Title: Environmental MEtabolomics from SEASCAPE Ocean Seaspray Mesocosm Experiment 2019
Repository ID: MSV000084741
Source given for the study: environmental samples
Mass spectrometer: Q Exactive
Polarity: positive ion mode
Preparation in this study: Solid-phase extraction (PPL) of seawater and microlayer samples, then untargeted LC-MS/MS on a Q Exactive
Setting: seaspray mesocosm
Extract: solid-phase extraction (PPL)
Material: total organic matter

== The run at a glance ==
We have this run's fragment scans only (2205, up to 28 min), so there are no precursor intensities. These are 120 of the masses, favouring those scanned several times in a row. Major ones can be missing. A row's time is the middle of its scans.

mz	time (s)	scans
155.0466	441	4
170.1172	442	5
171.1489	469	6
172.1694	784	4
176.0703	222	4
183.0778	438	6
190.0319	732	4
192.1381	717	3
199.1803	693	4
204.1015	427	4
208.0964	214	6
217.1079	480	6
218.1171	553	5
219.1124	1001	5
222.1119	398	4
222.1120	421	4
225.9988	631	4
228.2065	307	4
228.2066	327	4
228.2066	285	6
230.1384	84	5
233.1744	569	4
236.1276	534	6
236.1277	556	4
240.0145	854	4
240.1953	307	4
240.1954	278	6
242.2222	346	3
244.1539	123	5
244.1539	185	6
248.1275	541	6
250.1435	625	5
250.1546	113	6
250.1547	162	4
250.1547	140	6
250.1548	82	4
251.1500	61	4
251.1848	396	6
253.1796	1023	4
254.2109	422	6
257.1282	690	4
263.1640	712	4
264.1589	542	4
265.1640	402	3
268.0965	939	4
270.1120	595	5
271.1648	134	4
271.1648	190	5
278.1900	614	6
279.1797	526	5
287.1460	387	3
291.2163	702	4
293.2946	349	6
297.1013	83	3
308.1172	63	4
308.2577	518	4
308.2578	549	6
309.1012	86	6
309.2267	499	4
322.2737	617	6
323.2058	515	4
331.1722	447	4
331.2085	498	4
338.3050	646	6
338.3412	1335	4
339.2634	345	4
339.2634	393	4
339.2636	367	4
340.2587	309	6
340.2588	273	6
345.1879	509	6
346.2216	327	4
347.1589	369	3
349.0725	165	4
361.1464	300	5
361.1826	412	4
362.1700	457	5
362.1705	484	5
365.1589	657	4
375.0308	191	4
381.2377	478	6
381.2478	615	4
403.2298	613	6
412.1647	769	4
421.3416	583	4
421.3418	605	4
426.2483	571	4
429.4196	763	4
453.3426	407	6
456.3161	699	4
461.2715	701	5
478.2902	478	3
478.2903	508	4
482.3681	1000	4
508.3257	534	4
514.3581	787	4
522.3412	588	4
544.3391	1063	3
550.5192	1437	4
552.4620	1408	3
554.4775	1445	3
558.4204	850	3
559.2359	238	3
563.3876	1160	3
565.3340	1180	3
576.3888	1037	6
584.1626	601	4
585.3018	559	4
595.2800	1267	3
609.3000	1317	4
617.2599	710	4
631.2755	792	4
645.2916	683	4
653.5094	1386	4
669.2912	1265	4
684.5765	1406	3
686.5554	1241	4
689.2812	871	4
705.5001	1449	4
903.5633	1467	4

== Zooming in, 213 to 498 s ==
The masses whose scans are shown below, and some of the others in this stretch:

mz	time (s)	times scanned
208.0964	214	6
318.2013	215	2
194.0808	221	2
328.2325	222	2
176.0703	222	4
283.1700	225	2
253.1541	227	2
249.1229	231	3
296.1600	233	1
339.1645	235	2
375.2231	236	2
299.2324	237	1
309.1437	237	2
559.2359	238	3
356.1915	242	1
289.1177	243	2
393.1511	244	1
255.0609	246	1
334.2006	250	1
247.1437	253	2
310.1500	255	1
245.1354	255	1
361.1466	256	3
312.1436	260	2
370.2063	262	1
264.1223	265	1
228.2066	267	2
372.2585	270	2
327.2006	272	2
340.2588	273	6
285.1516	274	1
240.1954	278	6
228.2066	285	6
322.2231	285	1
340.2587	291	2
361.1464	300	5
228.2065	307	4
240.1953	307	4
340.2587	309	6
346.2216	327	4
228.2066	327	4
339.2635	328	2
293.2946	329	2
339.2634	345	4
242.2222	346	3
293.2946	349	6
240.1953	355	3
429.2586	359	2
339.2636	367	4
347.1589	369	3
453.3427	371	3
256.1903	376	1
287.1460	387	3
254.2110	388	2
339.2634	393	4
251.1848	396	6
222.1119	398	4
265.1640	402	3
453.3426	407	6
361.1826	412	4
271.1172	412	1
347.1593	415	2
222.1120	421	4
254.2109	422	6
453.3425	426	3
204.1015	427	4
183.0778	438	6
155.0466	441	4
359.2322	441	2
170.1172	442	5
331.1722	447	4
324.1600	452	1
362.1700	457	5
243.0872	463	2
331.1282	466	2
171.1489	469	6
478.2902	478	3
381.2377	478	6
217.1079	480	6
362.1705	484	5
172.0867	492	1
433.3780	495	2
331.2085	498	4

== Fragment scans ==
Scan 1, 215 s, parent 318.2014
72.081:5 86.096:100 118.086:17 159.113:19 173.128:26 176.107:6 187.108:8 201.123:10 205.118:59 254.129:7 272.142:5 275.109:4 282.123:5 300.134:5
Small ions: 173.128 C8H17N2O2+, 159.113 C7H15N2O2+, 118.086 C5H12NO2+, 86.096 C5H12N+, 72.081 C4H10N+. Tentative formulas, best first: C14H28N3O5+ 0.13. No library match.

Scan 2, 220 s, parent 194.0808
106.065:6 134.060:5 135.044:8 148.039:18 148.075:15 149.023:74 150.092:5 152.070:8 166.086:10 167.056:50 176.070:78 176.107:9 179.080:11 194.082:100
Neutral losses: H2O to 176.070, C2H7N to 149.023, CH2O2 to 148.075, C2H6O to 148.039. C10H12NO3+; most likely C10H11NO3 as [M+H]+. No structure assigned. (p = 0.86)

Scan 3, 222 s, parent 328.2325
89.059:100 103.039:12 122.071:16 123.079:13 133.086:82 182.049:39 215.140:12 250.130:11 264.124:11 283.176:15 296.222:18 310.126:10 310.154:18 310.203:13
Neutral losses: C2H7N to 283.176. C14H34NO7+; most likely C14H30O7 as [M+NH4]+. No structure assigned. (p = 0.76).
Ranked candidates for C14H30O7 [M+NH4]+:
- 14% CCOCCOCCOCCOCCOCCOCCO
- 4% CCC(O)COCCOCCOCCOCCOCCO
- 82% none of these

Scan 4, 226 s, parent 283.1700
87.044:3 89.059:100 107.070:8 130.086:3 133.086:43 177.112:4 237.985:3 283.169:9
Small ions: 133.086 C6H13O3+, 107.070 C4H11O3+, 89.059 C4H9O2+. Formula: undetermined. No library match.

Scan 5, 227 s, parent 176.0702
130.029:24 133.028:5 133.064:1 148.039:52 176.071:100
Comes out with scan 2, and the two masses fit one molecule, C10H11NO3, as [M+H]+ there and [M+H-H2O]+ here. Going by this scan only: Neutral losses: C2H4 to 148.039, C2H6O to 130.029. [M+H]+ of C10H9NO2; best candidate, uncertain: 2-ethylisoindole-1,3-dione, CCN1C(=O)c2ccccc2C1=O. (p = 0.57).
Ranked candidates for C10H9NO2 [M+H]+:
- 57% 2-ethylisoindole-1,3-dione, CCN1C(=O)c2ccccc2C1=O
- 43% none of these

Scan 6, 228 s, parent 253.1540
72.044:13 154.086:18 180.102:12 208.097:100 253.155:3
Neutral losses: C2H7N to 208.097. C13H21N2O3+; most likely C13H20N2O3 as [M+H]+. No structure assigned. (p = 0.76).
Ranked candidates for C13H20N2O3 [M+H]+:
- 6% COc1ccc(OC(=O)N(C)C)c(CN(C)C)c1
- 4% COc1ccc(CN(C)C)c(OC(=O)N(C)C)c1
- 90% none of these

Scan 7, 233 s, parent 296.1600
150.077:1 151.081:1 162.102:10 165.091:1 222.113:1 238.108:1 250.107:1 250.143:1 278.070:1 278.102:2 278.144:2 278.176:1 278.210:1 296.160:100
Small ions: 162.102 C9H12N3+, 150.077 C6H8N5+. Tentative formulas, best first: C14H22N3O4+ 0.26. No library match.

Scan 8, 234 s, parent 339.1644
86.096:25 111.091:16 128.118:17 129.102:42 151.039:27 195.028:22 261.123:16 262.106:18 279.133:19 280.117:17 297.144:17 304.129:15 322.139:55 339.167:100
Ion formula probably C15H23N4O5+. (p = 0.63)

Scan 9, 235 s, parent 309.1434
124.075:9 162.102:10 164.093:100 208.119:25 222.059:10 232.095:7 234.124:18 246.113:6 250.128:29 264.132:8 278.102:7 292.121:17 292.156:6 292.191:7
Ion formula probably C15H21N2O5+. This scan alone may not settle the call.

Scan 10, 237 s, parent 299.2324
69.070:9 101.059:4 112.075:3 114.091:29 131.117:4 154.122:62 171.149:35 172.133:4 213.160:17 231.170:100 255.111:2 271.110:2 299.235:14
Neutral losses: C5H8 to 231.170. C16H31N2O3+; most likely C16H30N2O3 as [M+H]+. No structure assigned. (p = 0.73)

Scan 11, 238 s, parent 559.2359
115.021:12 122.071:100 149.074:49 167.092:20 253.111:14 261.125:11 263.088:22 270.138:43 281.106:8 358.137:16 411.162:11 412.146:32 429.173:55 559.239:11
C23H39N6O6S2+; most likely C23H38N6O6S2 as [M+H]+. No structure assigned. (p = 0.83).
Ranked candidates for C23H38N6O6S2 [M+H]+:
- 10% CC(=C(CCO)SSCCNC(=O)CCNC(=O)C(O)C(C)(C)CO)N(C=O)Cc1cnc(C)nc1N (in silico)
- 90% none of these

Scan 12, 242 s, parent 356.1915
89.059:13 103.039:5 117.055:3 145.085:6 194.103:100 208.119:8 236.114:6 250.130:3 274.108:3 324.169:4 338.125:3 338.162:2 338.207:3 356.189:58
Small ions: 145.085 C7H13O3+, 103.039 C4H7O3+, 89.059 C4H9O2+. Formula: undetermined. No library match.

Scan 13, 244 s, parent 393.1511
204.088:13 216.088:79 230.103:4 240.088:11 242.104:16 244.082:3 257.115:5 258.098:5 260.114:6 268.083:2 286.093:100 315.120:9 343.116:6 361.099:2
Ion formula probably C16H21N6O6+. (p = 0.61).
Ranked candidates for C16H20N6O6 [M+H]+:
- 25% COC(=O)NC(C(=O)OC)C(O)Cc1c(C)nc2n(C)c3nc[nH]c3c(=O)n12
- 3% COC(Cc1c(C)nc2n(C)c3nc[nH]c3c(=O)n12)C(NC(=O)CO)C(=O)O (in silico)
- 72% none of these

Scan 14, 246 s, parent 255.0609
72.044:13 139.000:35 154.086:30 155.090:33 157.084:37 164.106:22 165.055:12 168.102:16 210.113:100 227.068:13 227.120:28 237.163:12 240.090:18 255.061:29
Ion formula probably C10H11N2O6+. This scan alone may not settle the call.

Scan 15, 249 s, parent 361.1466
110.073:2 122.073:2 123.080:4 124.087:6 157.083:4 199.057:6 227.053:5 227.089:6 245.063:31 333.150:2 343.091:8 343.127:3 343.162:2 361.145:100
C14H26NaO9+; most likely C14H26O9 as [M+Na]+. No structure assigned. (p = 0.85)

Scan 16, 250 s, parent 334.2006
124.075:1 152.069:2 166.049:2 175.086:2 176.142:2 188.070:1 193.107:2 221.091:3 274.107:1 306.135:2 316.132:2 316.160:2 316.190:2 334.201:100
Neutral losses: H2O to 316.190. Ion formula probably C19H28NO4+. This scan alone may not settle the call.

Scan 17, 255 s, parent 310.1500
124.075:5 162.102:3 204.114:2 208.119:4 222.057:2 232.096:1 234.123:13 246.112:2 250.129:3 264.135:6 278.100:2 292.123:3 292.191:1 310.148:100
Neutral losses: C2H4O2 to 250.129. Small ions: 162.102 C9H12N3+. Formula: undetermined. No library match.

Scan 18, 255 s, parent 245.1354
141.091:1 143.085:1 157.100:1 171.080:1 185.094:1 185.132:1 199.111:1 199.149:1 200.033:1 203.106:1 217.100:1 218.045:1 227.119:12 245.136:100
Small ions: 143.085 C11H11+. Formula: undetermined. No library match.

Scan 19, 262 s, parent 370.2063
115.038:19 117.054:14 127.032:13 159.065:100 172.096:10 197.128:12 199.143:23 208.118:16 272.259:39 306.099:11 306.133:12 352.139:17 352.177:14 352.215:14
Small ions: 115.038 C5H7O3+. Formula: undetermined. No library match.

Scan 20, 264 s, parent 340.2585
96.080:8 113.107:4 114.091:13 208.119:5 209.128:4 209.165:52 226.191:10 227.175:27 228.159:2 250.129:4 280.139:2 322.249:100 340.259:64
Neutral losses: H2O to 322.249. Likely O=C1CCCCCNC(=O)CCCCCNC(=O)CCCCCN1 (C18H33N3O3, [M+H]+). (p = 0.73).
Ranked candidates for C18H33N3O3 [M+H]+:
- 73% O=C1CCCCCNC(=O)CCCCCNC(=O)CCCCCN1
- 27% none of these

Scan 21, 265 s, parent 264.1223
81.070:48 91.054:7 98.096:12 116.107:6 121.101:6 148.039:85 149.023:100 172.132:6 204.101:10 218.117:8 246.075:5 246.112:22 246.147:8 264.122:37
Neutral losses: H2O to 246.112. [M+H]+ of C14H17NO4; best candidate, uncertain: 2-[(4-hydroxycyclohexyl)carbamoyl]benzoic acid, O=C(O)c1ccccc1C(=O)NC1CCC(O)CC1. (p = 0.62).
Ranked candidates:
- 62% 2-[(4-hydroxycyclohexyl)carbamoyl]benzoic acid, O=C(O)c1ccccc1C(=O)NC1CCC(O)CC1 as [M+H]+
- 4% Phthalofyne, C#CC(C)(CC)OC(=O)c1ccccc1C(=O)O as [M+NH4]+
- 34% none of these

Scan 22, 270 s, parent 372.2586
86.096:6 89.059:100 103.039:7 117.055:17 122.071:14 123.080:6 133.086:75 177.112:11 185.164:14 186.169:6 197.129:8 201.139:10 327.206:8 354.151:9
Ion formula probably C16H38NO8+. (p = 0.73).
Ranked candidates for C16H34O8 [M+NH4]+:
- 18% CCOCCOCCOCCOCCOCCOCCOCCO
- 82% none of these

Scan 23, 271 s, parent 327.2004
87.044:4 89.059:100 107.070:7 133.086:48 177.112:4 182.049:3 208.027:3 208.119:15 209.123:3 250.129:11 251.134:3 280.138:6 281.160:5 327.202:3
Likely heptaethylene glycol, OCCOCCOCCOCCOCCOCCOCCO (C14H30O8, [M+H]+). (p = 0.88). Class: Organooxygen compounds.
Ranked candidates for C14H30O8 [M+H]+:
- 88% heptaethylene glycol, OCCOCCOCCOCCOCCOCCOCCO
- 12% none of these

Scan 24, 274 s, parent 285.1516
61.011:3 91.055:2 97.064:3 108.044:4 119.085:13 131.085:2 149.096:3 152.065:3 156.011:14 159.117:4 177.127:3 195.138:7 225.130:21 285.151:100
Neutral losses: C2H4O2 to 225.130. Ion formula probably C15H25O3S+. This scan alone may not settle the call. (p = 0.78)

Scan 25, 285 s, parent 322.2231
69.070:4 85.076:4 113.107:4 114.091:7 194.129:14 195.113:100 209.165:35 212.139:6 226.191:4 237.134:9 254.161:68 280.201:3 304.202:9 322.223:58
Neutral losses: C5H8 to 254.161. Ion formula probably C16H28N5O2+. (p = 0.51)

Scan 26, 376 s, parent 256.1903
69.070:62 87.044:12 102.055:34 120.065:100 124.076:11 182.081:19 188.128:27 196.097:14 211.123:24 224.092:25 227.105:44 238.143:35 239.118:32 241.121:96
Neutral losses: C5H8 to 188.128. Ion formula probably C14H26NO3+.

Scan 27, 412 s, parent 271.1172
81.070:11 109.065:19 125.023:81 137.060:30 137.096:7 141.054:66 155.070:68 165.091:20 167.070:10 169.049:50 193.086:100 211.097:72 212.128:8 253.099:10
Neutral losses: C2H4O2 to 211.097, C6H10O5 to 109.065. Small ions: 169.049 C8H9O4+, 155.070 C8H11O3+, 141.054 C7H9O3+, 137.060 C8H9O2+, 125.023 C6H5O3+. Tentative formulas, best first: C13H19O6+ 0.86. The first would be C13H18O6 as [M+H]+. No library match.

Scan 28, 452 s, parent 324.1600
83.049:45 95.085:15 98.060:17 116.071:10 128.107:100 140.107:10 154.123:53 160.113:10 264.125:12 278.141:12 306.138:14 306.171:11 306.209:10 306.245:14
Small ions: 154.123 C9H16NO+, 128.107 C7H14NO+, 98.060 C5H8NO+, 95.085 C7H11+, 83.049 C5H7O+. Tentative formulas, best first: C17H23FNO4+ 0.85; C20H22NO3+ 0.14. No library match.

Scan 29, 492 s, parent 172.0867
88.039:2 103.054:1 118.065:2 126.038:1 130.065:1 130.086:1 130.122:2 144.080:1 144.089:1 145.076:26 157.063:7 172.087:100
Composition C10H10N3+; not identified further. (p = 0.99)

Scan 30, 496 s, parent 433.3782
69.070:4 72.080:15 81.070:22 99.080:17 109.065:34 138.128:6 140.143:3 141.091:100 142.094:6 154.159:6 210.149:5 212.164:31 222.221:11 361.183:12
Ion formula probably C27H49N2O2+. (p = 0.73)

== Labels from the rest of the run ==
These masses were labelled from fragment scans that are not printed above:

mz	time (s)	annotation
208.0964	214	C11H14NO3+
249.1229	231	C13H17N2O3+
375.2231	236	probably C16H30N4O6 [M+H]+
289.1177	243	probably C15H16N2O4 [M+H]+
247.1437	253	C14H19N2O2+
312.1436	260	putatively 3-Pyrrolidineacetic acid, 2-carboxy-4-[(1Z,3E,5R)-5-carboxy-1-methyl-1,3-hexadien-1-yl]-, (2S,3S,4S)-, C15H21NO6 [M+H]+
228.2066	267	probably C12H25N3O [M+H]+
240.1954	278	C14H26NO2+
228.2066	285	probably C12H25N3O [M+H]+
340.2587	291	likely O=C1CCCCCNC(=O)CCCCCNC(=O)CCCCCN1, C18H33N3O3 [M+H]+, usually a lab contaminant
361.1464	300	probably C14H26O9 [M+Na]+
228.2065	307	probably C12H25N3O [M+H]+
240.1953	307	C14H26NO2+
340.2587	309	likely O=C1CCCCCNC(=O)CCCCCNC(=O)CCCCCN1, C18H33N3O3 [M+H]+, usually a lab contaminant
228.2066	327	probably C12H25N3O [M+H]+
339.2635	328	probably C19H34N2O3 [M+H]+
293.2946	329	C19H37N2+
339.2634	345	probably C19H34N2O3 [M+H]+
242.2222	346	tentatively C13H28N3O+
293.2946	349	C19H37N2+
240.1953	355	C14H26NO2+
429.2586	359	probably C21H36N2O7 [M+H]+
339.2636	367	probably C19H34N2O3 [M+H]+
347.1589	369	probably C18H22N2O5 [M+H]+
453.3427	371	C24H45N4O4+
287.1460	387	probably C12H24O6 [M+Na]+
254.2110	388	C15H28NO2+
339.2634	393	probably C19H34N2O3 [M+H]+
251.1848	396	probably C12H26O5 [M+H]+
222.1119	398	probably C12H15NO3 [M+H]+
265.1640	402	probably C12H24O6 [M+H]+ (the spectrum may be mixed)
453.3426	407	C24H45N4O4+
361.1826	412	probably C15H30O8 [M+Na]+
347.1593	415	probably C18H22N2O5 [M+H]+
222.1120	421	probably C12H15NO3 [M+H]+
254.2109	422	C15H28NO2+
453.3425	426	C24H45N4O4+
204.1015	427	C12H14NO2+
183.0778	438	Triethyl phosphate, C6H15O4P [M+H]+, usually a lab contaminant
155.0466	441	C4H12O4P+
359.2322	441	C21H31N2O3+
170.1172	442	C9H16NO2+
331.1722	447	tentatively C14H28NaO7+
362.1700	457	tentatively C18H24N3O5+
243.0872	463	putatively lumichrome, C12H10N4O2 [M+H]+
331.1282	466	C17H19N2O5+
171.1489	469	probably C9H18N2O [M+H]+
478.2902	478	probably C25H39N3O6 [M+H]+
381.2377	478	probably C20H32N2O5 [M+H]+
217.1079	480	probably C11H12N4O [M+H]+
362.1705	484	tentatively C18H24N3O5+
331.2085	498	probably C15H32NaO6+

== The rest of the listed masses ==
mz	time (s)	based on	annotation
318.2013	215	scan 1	no label
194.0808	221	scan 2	probably C10H11NO3 [M+H]+
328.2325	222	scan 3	probably C14H30O7 [M+NH4]+
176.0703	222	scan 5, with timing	tentatively 2-ethylisoindole-1,3-dione, C10H9NO2 [M+H]+, though it may just be [M+H-H2O]+ of the molecule that gives 194.0808 (C10H11NO3)
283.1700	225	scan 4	no label
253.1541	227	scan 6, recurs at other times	probably C13H20N2O3 [M+H]+ (perhaps background, or a peak's tail)
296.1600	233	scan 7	no label
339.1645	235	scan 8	tentatively C15H23N4O5+
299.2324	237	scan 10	probably C16H30N2O3 [M+H]+
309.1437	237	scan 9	tentatively C15H21N2O5+
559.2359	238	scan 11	probably C23H38N6O6S2 [M+H]+
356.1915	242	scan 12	no label
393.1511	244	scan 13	tentatively C16H21N6O6+
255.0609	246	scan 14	tentatively C10H11N2O6+
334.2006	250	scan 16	tentatively C19H28NO4+
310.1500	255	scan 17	no label
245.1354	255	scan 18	no label
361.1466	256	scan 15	probably C14H26O9 [M+Na]+
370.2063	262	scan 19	no label
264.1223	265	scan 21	tentatively 2-[(4-hydroxycyclohexyl)carbamoyl]benzoic acid, C14H17NO4 [M+H]+
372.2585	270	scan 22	tentatively C16H38NO8+
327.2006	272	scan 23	likely heptaethylene glycol, C14H30O8 [M+H]+, usually a lab contaminant
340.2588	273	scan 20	likely O=C1CCCCCNC(=O)CCCCCNC(=O)CCCCCN1, C18H33N3O3 [M+H]+, usually a lab contaminant
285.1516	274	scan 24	tentatively C15H25O3S+
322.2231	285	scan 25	tentatively C16H28N5O2+
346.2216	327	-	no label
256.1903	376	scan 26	tentatively C14H26NO3+
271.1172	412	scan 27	no label
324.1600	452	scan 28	no label
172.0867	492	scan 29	C10H10N3+
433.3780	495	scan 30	tentatively C27H49N2O2+